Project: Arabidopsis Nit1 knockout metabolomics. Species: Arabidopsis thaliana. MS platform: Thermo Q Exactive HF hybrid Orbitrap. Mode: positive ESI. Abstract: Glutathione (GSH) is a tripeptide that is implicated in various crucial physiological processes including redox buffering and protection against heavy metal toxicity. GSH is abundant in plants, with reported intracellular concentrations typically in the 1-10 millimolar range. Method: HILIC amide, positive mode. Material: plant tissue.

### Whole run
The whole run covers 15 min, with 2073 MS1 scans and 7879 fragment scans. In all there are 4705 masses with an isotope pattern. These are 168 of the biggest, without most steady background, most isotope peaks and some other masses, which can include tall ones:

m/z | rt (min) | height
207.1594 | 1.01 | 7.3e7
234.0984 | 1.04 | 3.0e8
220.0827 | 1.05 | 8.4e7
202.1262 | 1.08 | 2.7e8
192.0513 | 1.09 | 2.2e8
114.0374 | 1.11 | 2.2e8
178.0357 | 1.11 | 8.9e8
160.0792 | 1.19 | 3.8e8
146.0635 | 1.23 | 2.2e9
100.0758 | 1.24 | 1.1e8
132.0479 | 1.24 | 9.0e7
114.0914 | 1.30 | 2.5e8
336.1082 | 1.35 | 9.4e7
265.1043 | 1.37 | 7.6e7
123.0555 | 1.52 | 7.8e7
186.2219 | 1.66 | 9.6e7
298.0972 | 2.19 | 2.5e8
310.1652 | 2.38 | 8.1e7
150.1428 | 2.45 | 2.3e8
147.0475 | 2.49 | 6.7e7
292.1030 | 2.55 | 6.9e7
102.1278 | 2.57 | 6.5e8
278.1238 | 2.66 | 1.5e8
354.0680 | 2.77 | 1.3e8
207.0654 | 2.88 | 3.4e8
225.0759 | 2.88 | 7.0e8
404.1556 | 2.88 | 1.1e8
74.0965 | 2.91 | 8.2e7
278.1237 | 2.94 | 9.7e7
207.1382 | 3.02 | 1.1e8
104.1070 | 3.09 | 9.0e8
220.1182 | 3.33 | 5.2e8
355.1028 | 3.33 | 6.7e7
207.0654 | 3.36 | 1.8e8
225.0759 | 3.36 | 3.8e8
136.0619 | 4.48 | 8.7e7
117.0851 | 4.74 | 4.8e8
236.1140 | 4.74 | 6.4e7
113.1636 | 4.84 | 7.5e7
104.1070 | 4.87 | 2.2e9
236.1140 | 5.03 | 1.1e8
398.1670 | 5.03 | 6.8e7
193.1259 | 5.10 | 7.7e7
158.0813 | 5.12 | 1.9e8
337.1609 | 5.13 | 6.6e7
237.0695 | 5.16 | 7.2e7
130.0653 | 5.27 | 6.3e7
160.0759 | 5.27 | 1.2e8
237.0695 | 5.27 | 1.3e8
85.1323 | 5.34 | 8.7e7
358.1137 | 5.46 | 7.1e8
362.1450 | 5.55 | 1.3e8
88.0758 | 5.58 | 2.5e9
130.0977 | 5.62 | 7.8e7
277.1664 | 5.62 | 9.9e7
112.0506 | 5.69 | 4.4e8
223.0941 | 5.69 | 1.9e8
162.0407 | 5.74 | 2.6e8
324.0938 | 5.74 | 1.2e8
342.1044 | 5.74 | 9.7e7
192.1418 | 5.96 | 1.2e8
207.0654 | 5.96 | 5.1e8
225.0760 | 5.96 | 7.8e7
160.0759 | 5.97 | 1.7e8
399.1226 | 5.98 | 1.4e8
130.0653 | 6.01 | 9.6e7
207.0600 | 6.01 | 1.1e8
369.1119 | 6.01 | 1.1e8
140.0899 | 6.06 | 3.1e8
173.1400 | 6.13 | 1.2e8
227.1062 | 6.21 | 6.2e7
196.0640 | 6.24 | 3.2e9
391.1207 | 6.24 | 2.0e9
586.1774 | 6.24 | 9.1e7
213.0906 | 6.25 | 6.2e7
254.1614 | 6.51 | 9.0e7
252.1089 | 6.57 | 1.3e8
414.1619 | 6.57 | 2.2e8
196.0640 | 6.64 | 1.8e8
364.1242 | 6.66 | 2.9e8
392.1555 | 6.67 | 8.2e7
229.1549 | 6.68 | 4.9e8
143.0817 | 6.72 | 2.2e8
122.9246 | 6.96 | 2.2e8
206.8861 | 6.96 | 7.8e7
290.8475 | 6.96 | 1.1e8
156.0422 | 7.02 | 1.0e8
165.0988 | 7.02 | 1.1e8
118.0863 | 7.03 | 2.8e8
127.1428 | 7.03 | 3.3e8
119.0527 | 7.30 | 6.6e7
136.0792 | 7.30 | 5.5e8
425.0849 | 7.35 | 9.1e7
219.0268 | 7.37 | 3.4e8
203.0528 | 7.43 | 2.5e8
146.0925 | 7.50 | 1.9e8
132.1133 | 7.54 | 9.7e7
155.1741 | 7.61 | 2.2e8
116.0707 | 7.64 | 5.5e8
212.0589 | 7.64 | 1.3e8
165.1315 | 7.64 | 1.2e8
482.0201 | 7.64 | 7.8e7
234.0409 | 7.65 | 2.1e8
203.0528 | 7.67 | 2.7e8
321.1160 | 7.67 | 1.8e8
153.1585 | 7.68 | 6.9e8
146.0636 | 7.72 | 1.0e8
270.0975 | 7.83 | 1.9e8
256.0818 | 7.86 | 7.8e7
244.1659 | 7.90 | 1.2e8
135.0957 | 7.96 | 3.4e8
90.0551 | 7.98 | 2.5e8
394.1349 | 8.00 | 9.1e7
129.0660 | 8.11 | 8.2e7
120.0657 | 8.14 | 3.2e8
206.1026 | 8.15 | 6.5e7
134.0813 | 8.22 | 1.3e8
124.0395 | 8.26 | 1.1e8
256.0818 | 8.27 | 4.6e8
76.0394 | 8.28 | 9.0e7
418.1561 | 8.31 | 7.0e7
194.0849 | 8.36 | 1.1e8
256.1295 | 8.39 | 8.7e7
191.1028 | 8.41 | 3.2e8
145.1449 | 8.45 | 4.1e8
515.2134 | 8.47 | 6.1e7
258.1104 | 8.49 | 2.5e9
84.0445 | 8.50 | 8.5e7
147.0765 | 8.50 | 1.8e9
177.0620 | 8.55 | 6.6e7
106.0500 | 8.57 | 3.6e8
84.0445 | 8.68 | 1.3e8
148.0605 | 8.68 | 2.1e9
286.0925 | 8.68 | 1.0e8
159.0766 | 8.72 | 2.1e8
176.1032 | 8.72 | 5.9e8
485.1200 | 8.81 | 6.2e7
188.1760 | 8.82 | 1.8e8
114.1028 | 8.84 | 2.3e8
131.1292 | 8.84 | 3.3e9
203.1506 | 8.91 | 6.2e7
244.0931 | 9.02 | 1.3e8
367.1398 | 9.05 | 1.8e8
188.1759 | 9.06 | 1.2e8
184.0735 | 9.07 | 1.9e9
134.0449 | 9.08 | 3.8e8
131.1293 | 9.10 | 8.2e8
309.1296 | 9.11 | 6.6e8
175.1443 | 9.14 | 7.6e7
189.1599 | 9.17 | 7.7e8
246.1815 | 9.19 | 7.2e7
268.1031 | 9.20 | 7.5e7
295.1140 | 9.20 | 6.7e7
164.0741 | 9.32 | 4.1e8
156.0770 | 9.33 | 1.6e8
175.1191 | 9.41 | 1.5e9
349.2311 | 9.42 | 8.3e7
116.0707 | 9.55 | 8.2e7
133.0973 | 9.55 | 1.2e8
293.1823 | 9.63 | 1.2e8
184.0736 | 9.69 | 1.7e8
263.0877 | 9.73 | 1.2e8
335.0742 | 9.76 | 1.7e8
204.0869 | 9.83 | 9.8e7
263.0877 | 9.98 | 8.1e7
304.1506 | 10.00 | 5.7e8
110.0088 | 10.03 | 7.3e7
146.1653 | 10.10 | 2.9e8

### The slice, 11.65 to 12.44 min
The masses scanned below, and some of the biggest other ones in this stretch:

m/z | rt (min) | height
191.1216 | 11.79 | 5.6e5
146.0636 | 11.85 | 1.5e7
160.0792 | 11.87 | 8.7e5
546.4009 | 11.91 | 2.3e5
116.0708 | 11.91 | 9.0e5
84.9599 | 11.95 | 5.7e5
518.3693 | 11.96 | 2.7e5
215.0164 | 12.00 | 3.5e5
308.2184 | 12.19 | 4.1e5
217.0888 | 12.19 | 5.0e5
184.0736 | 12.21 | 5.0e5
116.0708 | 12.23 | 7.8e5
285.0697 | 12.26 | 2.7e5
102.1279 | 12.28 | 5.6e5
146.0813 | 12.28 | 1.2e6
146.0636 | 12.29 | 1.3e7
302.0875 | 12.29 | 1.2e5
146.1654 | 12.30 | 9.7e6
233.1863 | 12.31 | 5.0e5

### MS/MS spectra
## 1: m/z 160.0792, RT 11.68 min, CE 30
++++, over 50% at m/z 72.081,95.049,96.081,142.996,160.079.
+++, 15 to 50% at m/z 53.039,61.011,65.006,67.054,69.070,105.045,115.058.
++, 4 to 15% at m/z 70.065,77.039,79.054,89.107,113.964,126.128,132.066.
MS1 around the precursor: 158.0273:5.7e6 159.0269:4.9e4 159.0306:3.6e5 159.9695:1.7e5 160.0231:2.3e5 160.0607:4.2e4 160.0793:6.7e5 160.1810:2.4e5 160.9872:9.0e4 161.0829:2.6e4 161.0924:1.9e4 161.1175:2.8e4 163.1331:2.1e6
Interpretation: [M+H]+ of C7H13NOS; best candidate, uncertain: 6-methylsulfinylhexanenitrile, C[S+]([O-])CCCCCC#N. (p = 0.50) The spectrum may be mixed.
Assigned peaks:
  53.039: C4H5+
  61.011: C2H5S+ loss of C5H9NO
  65.006: CH5OS+ loss of C6H9N
  67.054: C5H7+ loss of C2H7NOS
  69.070: C5H9+ loss of C2H5NOS
  70.065: C4H8N+ loss of C3H6OS
  72.081: C4H10N+ loss of C3H4OS
  77.039: C6H5+
  79.054: C6H7+
  95.049: C6H7O+
  96.081: C6H10N+ loss of CH4OS
  115.058: C6H11S+ loss of CH3NO
  160.079: C7H14NOS+ (precursor)
Possible structures for C7H13NOS [M+H]+ (probability):
  6-methylsulfinylhexanenitrile, C[S+]([O-])CCCCCC#N (0.50)
  6-(methylthio)hexanenitrile oxide, CSCCCCCC#[N+][O-] (0.07)
  other (0.43)

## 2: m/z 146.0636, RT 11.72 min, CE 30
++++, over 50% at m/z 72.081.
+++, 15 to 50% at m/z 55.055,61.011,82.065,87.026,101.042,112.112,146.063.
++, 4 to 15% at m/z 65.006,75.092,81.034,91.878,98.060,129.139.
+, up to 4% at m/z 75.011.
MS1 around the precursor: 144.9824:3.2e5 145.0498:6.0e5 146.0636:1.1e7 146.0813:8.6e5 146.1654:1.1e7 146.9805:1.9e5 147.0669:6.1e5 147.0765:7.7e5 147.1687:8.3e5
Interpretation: Ion C6H12NOS+, likely [M+H]+ of C6H11NOS; structure open. (p = 0.82) Class: Sulfoxides. The spectrum may be mixed.
Assigned peaks:
  55.055: C4H7+ loss of C2H5NOS
  61.011: C2H5S+ loss of C4H7NO
  65.006: CH5OS+ loss of C5H7N
  72.081: C4H10N+ loss of C2H2OS
  81.034: C5H5O+
  82.065: C5H8N+ loss of CH4OS
  87.026: C4H7S+ loss of C2H5NO
  98.060: C5H8NO+ loss of CH4S
  101.042: C5H9S+ loss of CH3NO
  146.063: C6H12NOS+ (precursor)
Possible structures for C6H11NOS [M+H]+ (probability):
  5-methylsulfinylpentyl nitrile, C[S+]([O-])CCCCC#N (0.54)
  other (0.46)

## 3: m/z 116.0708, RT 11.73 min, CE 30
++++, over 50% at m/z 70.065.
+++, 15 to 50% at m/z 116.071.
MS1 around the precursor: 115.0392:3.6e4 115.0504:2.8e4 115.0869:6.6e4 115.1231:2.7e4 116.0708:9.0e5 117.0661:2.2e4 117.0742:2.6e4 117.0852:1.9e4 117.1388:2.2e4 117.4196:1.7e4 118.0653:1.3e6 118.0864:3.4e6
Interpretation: Ion C5H10NO2+, likely [M+H]+ of C5H9NO2; structure open. This scan alone may not settle the call. (p = 0.73).
Assigned peaks:
  70.065: C4H8N+ loss of CH2O2
  116.071: C5H10NO2+ (precursor)
Possible structures for C5H9NO2 [M+H]+ (probability):
  Proline, O=C(O)C1CCCN1 (0.32)
  Allylglycine, C=CCC(N)C(=O)O (0.03)
  other (0.65)

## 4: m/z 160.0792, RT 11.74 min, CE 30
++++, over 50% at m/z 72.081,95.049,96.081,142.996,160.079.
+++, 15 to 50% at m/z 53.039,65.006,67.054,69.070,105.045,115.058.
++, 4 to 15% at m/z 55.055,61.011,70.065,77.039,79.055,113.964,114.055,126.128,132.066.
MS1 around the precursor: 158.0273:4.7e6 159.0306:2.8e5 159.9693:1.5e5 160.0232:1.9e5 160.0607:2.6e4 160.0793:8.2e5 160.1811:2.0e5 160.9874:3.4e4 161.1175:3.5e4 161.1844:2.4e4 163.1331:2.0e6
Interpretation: [M+H]+ of C7H13NOS; best candidate, uncertain: 6-methylsulfinylhexanenitrile, C[S+]([O-])CCCCCC#N. (p = 0.50).
Assigned peaks:
  53.039: C4H5+
  55.055: C4H7+
  61.011: C2H5S+ loss of C5H9NO
  65.006: CH5OS+ loss of C6H9N
  67.054: C5H7+ loss of C2H7NOS
  69.070: C5H9+ loss of C2H5NOS
  70.065: C4H8N+ loss of C3H6OS
  72.081: C4H10N+ loss of C3H4OS
  77.039: C6H5+
  79.055: C6H7+
  95.049: C6H7O+
  96.081: C6H10N+ loss of CH4OS
  115.058: C6H11S+ loss of CH3NO
  160.079: C7H14NOS+ (precursor)
Possible structures for C7H13NOS [M+H]+ (probability):
  6-methylsulfinylhexanenitrile, C[S+]([O-])CCCCCC#N (0.50)
  6-(methylthio)hexanenitrile oxide, CSCCCCCC#[N+][O-] (0.07)
  other (0.43)

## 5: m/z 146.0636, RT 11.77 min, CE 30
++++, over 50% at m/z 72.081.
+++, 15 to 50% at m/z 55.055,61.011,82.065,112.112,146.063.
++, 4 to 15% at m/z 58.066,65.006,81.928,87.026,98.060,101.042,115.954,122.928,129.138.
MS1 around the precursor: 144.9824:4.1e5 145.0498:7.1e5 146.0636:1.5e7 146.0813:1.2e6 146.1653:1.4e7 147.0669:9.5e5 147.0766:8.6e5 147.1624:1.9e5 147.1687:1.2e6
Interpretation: Ion C6H12NOS+, likely [M+H]+ of C6H11NOS; structure open. (p = 0.81) The spectrum may be mixed.
Assigned peaks:
  55.055: C4H7+ loss of C2H5NOS
  58.066: C3H8N+ loss of C3H4OS
  61.011: C2H5S+ loss of C4H7NO
  65.006: CH5OS+ loss of C5H7N
  72.081: C4H10N+ loss of C2H2OS
  82.065: C5H8N+ loss of CH4OS
  87.026: C4H7S+ loss of C2H5NO
  98.060: C5H8NO+ loss of CH4S
  101.042: C5H9S+ loss of CH3NO
  146.063: C6H12NOS+ (precursor)
Possible structures for C6H11NOS [M+H]+ (probability):
  5-methylsulfinylpentyl nitrile, C[S+]([O-])CCCCC#N (0.53)
  other (0.47)

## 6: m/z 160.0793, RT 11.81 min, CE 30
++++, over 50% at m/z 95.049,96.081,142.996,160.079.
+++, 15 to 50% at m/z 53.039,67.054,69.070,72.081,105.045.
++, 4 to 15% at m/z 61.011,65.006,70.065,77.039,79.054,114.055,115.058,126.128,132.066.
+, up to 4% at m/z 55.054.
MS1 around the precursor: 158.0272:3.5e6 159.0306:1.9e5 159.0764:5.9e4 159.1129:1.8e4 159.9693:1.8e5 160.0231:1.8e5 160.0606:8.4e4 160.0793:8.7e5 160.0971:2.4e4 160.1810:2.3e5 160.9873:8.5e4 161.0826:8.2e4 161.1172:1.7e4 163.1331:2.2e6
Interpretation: [M+H]+ of C7H13NOS; best candidate, uncertain: 6-methylsulfinylhexanenitrile, C[S+]([O-])CCCCCC#N. (p = 0.51).
Assigned peaks:
  53.039: C4H5+
  61.011: C2H5S+ loss of C5H9NO
  65.006: CH5OS+ loss of C6H9N
  67.054: C5H7+ loss of C2H7NOS
  69.070: C5H9+ loss of C2H5NOS
  70.065: C4H8N+ loss of C3H6OS
  72.081: C4H10N+ loss of C3H4OS
  77.039: C6H5+
  79.054: C6H7+
  95.049: C6H7O+
  96.081: C6H10N+ loss of CH4OS
  115.058: C6H11S+ loss of CH3NO
  160.079: C7H14NOS+ (precursor)
Possible structures for C7H13NOS [M+H]+ (probability):
  6-methylsulfinylhexanenitrile, C[S+]([O-])CCCCCC#N (0.51)
  6-(methylthio)hexanenitrile oxide, CSCCCCCC#[N+][O-] (0.07)
  other (0.42)

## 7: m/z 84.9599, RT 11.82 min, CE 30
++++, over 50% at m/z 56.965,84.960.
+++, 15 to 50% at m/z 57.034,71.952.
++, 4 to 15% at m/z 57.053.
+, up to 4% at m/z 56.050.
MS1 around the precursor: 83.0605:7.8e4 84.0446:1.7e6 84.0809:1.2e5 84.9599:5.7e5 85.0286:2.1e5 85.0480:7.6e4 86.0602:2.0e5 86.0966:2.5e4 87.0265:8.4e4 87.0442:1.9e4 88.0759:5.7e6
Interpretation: Likely inorganic or metal-containing ion. (p = 0.80)

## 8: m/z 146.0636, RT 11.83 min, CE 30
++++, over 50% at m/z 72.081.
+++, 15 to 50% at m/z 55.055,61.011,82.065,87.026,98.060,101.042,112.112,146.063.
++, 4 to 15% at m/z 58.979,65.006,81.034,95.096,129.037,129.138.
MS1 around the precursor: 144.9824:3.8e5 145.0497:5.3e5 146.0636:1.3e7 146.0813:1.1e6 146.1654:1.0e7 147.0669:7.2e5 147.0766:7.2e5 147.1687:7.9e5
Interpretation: Ion C6H12NOS+, likely [M+H]+ of C6H11NOS; structure open. (p = 0.82).
Assigned peaks:
  55.055: C4H7+ loss of C2H5NOS
  61.011: C2H5S+ loss of C4H7NO
  65.006: CH5OS+ loss of C5H7N
  72.081: C4H10N+ loss of C2H2OS
  81.034: C5H5O+
  82.065: C5H8N+ loss of CH4OS
  87.026: C4H7S+ loss of C2H5NO
  98.060: C5H8NO+ loss of CH4S
  101.042: C5H9S+ loss of CH3NO
  129.037: C6H9OS+ loss of NH3
  146.063: C6H12NOS+ (precursor)
Possible structures for C6H11NOS [M+H]+ (probability):
  5-methylsulfinylpentyl nitrile, C[S+]([O-])CCCCC#N (0.54)
  other (0.46)

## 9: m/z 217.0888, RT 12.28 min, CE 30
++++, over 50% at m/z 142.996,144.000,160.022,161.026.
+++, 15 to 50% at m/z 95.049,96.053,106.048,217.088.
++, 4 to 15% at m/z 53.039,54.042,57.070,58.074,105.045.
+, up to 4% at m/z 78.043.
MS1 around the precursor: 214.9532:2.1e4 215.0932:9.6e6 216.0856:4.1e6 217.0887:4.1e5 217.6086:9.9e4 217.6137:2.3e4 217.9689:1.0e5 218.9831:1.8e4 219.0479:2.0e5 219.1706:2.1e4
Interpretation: Probably not a sample metabolite as such: magnesium adduct ion, MgC4H16N3O4Na+. (p = 0.55)

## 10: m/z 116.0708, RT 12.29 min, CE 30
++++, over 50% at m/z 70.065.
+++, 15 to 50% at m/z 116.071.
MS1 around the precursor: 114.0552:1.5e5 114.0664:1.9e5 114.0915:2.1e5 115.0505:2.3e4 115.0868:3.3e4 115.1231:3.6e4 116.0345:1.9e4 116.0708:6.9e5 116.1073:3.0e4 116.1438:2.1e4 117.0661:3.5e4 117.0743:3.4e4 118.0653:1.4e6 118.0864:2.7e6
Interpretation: Ion C5H10NO2+, likely [M+H]+ of C5H9NO2; structure open. (p = 0.73). Class: Carboxylic acids and derivatives. This scan alone may not settle the call.
Assigned peaks:
  70.065: C4H8N+ loss of CH2O2
  116.071: C5H10NO2+ (precursor)
Possible structures for C5H9NO2 [M+H]+ (probability):
  Proline, O=C(O)C1CCCN1 (0.32)
  other (0.68)

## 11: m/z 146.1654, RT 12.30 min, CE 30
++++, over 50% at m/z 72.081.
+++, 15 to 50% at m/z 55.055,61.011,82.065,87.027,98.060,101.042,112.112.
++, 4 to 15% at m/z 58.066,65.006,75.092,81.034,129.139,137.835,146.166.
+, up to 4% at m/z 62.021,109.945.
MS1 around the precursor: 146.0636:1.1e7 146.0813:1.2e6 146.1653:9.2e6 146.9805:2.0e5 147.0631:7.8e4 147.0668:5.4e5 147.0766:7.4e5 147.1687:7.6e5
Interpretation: [M+H]+ of C7H19N3; best candidate, uncertain: spermidine, NCCCCNCCCN. The spectrum may be mixed.

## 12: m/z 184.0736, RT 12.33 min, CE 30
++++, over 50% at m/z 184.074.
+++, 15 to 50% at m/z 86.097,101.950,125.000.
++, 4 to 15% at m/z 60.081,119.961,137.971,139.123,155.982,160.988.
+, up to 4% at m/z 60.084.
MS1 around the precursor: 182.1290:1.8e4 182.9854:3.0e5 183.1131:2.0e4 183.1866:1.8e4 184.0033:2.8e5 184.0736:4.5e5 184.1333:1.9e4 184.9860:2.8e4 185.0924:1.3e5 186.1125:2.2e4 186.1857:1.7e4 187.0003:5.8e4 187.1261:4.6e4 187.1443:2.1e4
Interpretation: Phosphocholine, C[N+](C)(C)CCOP(=O)([O-])O; C5H15NO4P, [M]+. No standard was run.

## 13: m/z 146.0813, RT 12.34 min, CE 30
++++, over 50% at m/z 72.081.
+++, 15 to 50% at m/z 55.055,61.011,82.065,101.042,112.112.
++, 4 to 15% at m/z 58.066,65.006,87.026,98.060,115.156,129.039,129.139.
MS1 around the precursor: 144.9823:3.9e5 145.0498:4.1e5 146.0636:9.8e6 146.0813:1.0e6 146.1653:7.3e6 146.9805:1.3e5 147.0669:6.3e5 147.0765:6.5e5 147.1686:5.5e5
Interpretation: Ion C6H12NO3+, likely [M+H]+ of C6H11NO3; structure open. (p = 0.88) Class: Carboxylic acids and derivatives. The spectrum may be mixed.
Assigned peaks:
  55.055: C4H7+ loss of C2H5NO3
  58.066: C3H8N+ loss of C3H4O3
  72.081: C4H10N+ loss of C2H2O3
  82.065: C5H8N+ loss of CH2O2 + H2O
  98.060: C5H8NO+ loss of CH4O2
Possible structures for C6H11NO3 [M+H]+ (probability):
  2-formamido-3-methylbutanoic acid, CC(C)C(NC=O)C(=O)O (0.07)
  3-amino-4-methyl-2-oxopentanoic acid, CC(C)C(N)C(=O)C(=O)O (0.05)
  N-Isobutyrylglycine, CC(C)C(=O)NCC(=O)O (0.04)
  other (0.84)

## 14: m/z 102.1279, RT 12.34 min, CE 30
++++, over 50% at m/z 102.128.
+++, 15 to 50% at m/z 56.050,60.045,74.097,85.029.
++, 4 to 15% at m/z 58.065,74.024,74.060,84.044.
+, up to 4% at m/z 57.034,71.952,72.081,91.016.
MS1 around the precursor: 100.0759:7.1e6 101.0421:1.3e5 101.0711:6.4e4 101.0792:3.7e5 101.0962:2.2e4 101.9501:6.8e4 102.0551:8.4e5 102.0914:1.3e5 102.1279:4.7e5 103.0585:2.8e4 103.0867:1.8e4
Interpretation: The ion is C6H16N+. The spectrum may be mixed.

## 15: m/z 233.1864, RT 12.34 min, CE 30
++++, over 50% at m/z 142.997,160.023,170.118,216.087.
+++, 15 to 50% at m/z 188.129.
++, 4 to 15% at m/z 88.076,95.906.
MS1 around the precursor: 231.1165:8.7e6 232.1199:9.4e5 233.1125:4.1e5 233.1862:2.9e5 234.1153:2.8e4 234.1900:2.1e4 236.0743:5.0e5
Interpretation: Ion formula probably C11H25N2O3+. Some main peaks are unassigned, so the spectrum may be mixed. The spectrum may be mixed.

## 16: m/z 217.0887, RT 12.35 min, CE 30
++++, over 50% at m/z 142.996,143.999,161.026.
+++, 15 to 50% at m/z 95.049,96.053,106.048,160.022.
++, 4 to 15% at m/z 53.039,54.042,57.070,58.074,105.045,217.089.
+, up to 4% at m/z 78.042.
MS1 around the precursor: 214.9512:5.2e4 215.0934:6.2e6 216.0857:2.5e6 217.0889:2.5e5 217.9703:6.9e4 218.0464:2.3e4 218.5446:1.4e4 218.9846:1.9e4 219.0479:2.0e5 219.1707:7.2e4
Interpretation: Probably not a sample metabolite as such: magnesium adduct ion, MgC4H16N3O4Na+. (p = 0.55)

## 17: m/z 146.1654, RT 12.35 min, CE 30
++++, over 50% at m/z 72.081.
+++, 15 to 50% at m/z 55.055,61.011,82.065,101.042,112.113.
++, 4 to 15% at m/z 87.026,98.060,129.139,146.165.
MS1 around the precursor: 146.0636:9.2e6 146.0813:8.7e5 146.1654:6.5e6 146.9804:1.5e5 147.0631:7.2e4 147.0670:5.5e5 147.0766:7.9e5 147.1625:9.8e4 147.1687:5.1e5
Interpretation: [M+H]+ of C7H19N3, probably spermidine, NCCCCNCCCN. (p = 0.70) Class: Organonitrogen compounds. The spectrum may be mixed.
Assigned peaks:
  55.055: C4H7+
  72.081: C4H10N+ (*CCCCN)
  129.139: C7H17N2+ loss of NH3
  146.165: C7H20N3+ (precursor)
Possible structures for C7H19N3 [M+H]+ (probability):
  spermidine, NCCCCNCCCN (0.70)
  other (0.30)

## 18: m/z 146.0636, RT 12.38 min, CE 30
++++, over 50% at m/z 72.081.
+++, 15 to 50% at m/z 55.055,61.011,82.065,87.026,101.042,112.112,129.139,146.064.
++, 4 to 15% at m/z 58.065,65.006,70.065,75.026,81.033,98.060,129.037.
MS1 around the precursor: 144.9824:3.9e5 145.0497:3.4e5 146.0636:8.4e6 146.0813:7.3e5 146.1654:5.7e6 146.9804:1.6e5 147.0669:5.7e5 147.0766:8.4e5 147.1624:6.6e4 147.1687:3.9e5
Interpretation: Ion C6H12NOS+, likely [M+H]+ of C6H11NOS; structure open. (p = 0.81). Class: Sulfoxides.
Assigned peaks:
  55.055: C4H7+ loss of C2H5NOS
  58.065: C3H8N+ loss of C3H4OS
  61.011: C2H5S+ loss of C4H7NO
  65.006: CH5OS+ loss of C5H7N
  70.065: C4H8N+ loss of C2H4OS
  72.081: C4H10N+ loss of C2H2OS
  75.026: C3H7S+ loss of C3H5NO
  81.033: C5H5O+
  82.065: C5H8N+ loss of CH4OS
  87.026: C4H7S+ loss of C2H5NO
  98.060: C5H8NO+ loss of CH4S
  101.042: C5H9S+ loss of CH3NO
  129.037: C6H9OS+ loss of NH3
  146.064: C6H12NOS+ (precursor)
Possible structures for C6H11NOS [M+H]+ (probability):
  5-methylsulfinylpentyl nitrile, C[S+]([O-])CCCCC#N (0.54)
  other (0.46)

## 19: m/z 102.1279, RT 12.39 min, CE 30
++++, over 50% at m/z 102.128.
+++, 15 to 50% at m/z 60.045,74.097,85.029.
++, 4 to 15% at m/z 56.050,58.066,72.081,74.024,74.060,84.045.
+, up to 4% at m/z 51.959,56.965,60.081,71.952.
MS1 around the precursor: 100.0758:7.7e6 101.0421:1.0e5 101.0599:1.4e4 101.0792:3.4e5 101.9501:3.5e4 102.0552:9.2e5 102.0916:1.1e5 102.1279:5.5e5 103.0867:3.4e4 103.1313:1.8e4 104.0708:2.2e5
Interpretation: The ion is C6H16N+. The spectrum may be mixed.

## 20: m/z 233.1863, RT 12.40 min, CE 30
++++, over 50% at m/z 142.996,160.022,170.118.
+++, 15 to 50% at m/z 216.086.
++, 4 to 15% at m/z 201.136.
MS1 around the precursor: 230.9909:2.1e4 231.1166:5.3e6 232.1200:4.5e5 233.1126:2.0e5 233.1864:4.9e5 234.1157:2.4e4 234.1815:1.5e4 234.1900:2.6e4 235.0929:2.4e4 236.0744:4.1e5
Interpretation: Ion formula probably C11H25N2O3+. Some main peaks are unassigned, so the spectrum may be mixed.

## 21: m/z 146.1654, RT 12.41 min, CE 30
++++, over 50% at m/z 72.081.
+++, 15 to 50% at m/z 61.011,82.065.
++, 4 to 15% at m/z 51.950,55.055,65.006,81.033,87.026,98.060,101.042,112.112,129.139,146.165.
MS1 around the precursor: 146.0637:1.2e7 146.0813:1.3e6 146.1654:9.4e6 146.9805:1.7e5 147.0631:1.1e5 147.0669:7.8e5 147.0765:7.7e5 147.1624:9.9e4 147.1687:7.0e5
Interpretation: [M+H]+ of C7H19N3; best candidate, uncertain: spermidine, NCCCCNCCCN. (p = 0.69) Class: Organonitrogen compounds. The spectrum may be mixed.
Assigned peaks:
  55.055: C4H7+
  72.081: C4H10N+ loss of C3H10N2
  129.139: C7H17N2+ loss of NH3
  146.165: C7H20N3+ (precursor)
Possible structures for C7H19N3 [M+H]+ (probability):
  spermidine, NCCCCNCCCN (0.69)
  other (0.31)

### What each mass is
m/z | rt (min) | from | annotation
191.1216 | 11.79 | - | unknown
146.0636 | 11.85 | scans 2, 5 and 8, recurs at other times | probably C6H11NOS [M+H]+ (the spectrum may be mixed) (perhaps background, or a peak's tail)
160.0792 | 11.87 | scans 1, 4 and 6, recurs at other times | tentatively 6-methylsulfinylhexanenitrile, C7H13NOS [M+H]+ (the spectrum may be mixed) (perhaps background, or a peak's tail)
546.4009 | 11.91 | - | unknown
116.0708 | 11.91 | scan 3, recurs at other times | probably C5H9NO2 [M+H]+ (perhaps background, or a peak's tail)
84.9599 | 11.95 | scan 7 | probably an inorganic or metal-containing ion
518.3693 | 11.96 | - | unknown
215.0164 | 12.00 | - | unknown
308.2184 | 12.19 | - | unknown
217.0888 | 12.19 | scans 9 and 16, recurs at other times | probably a magnesium adduct ion (perhaps background, or a peak's tail)
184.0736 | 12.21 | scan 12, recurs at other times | likely Phosphocholine, C5H15NO4P [M]+ (perhaps background, or a peak's tail)
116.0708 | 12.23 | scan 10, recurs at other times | probably C5H9NO2 [M+H]+ (perhaps background, or a peak's tail)
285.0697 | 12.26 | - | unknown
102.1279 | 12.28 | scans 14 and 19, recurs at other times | probably C6H16N+ (the spectrum may be mixed) (perhaps background, or a peak's tail)
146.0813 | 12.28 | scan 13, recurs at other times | probably C6H11NO3 [M+H]+ (the spectrum may be mixed) (perhaps background, or a peak's tail)
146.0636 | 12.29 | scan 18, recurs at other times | probably C6H11NOS [M+H]+ (perhaps background, or a peak's tail)
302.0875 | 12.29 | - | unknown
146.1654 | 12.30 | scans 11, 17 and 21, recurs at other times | likely spermidine, C7H19N3 [M+H]+ (the spectrum may be mixed) (perhaps background, or a peak's tail)
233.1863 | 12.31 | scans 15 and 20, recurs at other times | tentatively C11H25N2O3+ (the spectrum may be mixed) (perhaps background, or a peak's tail)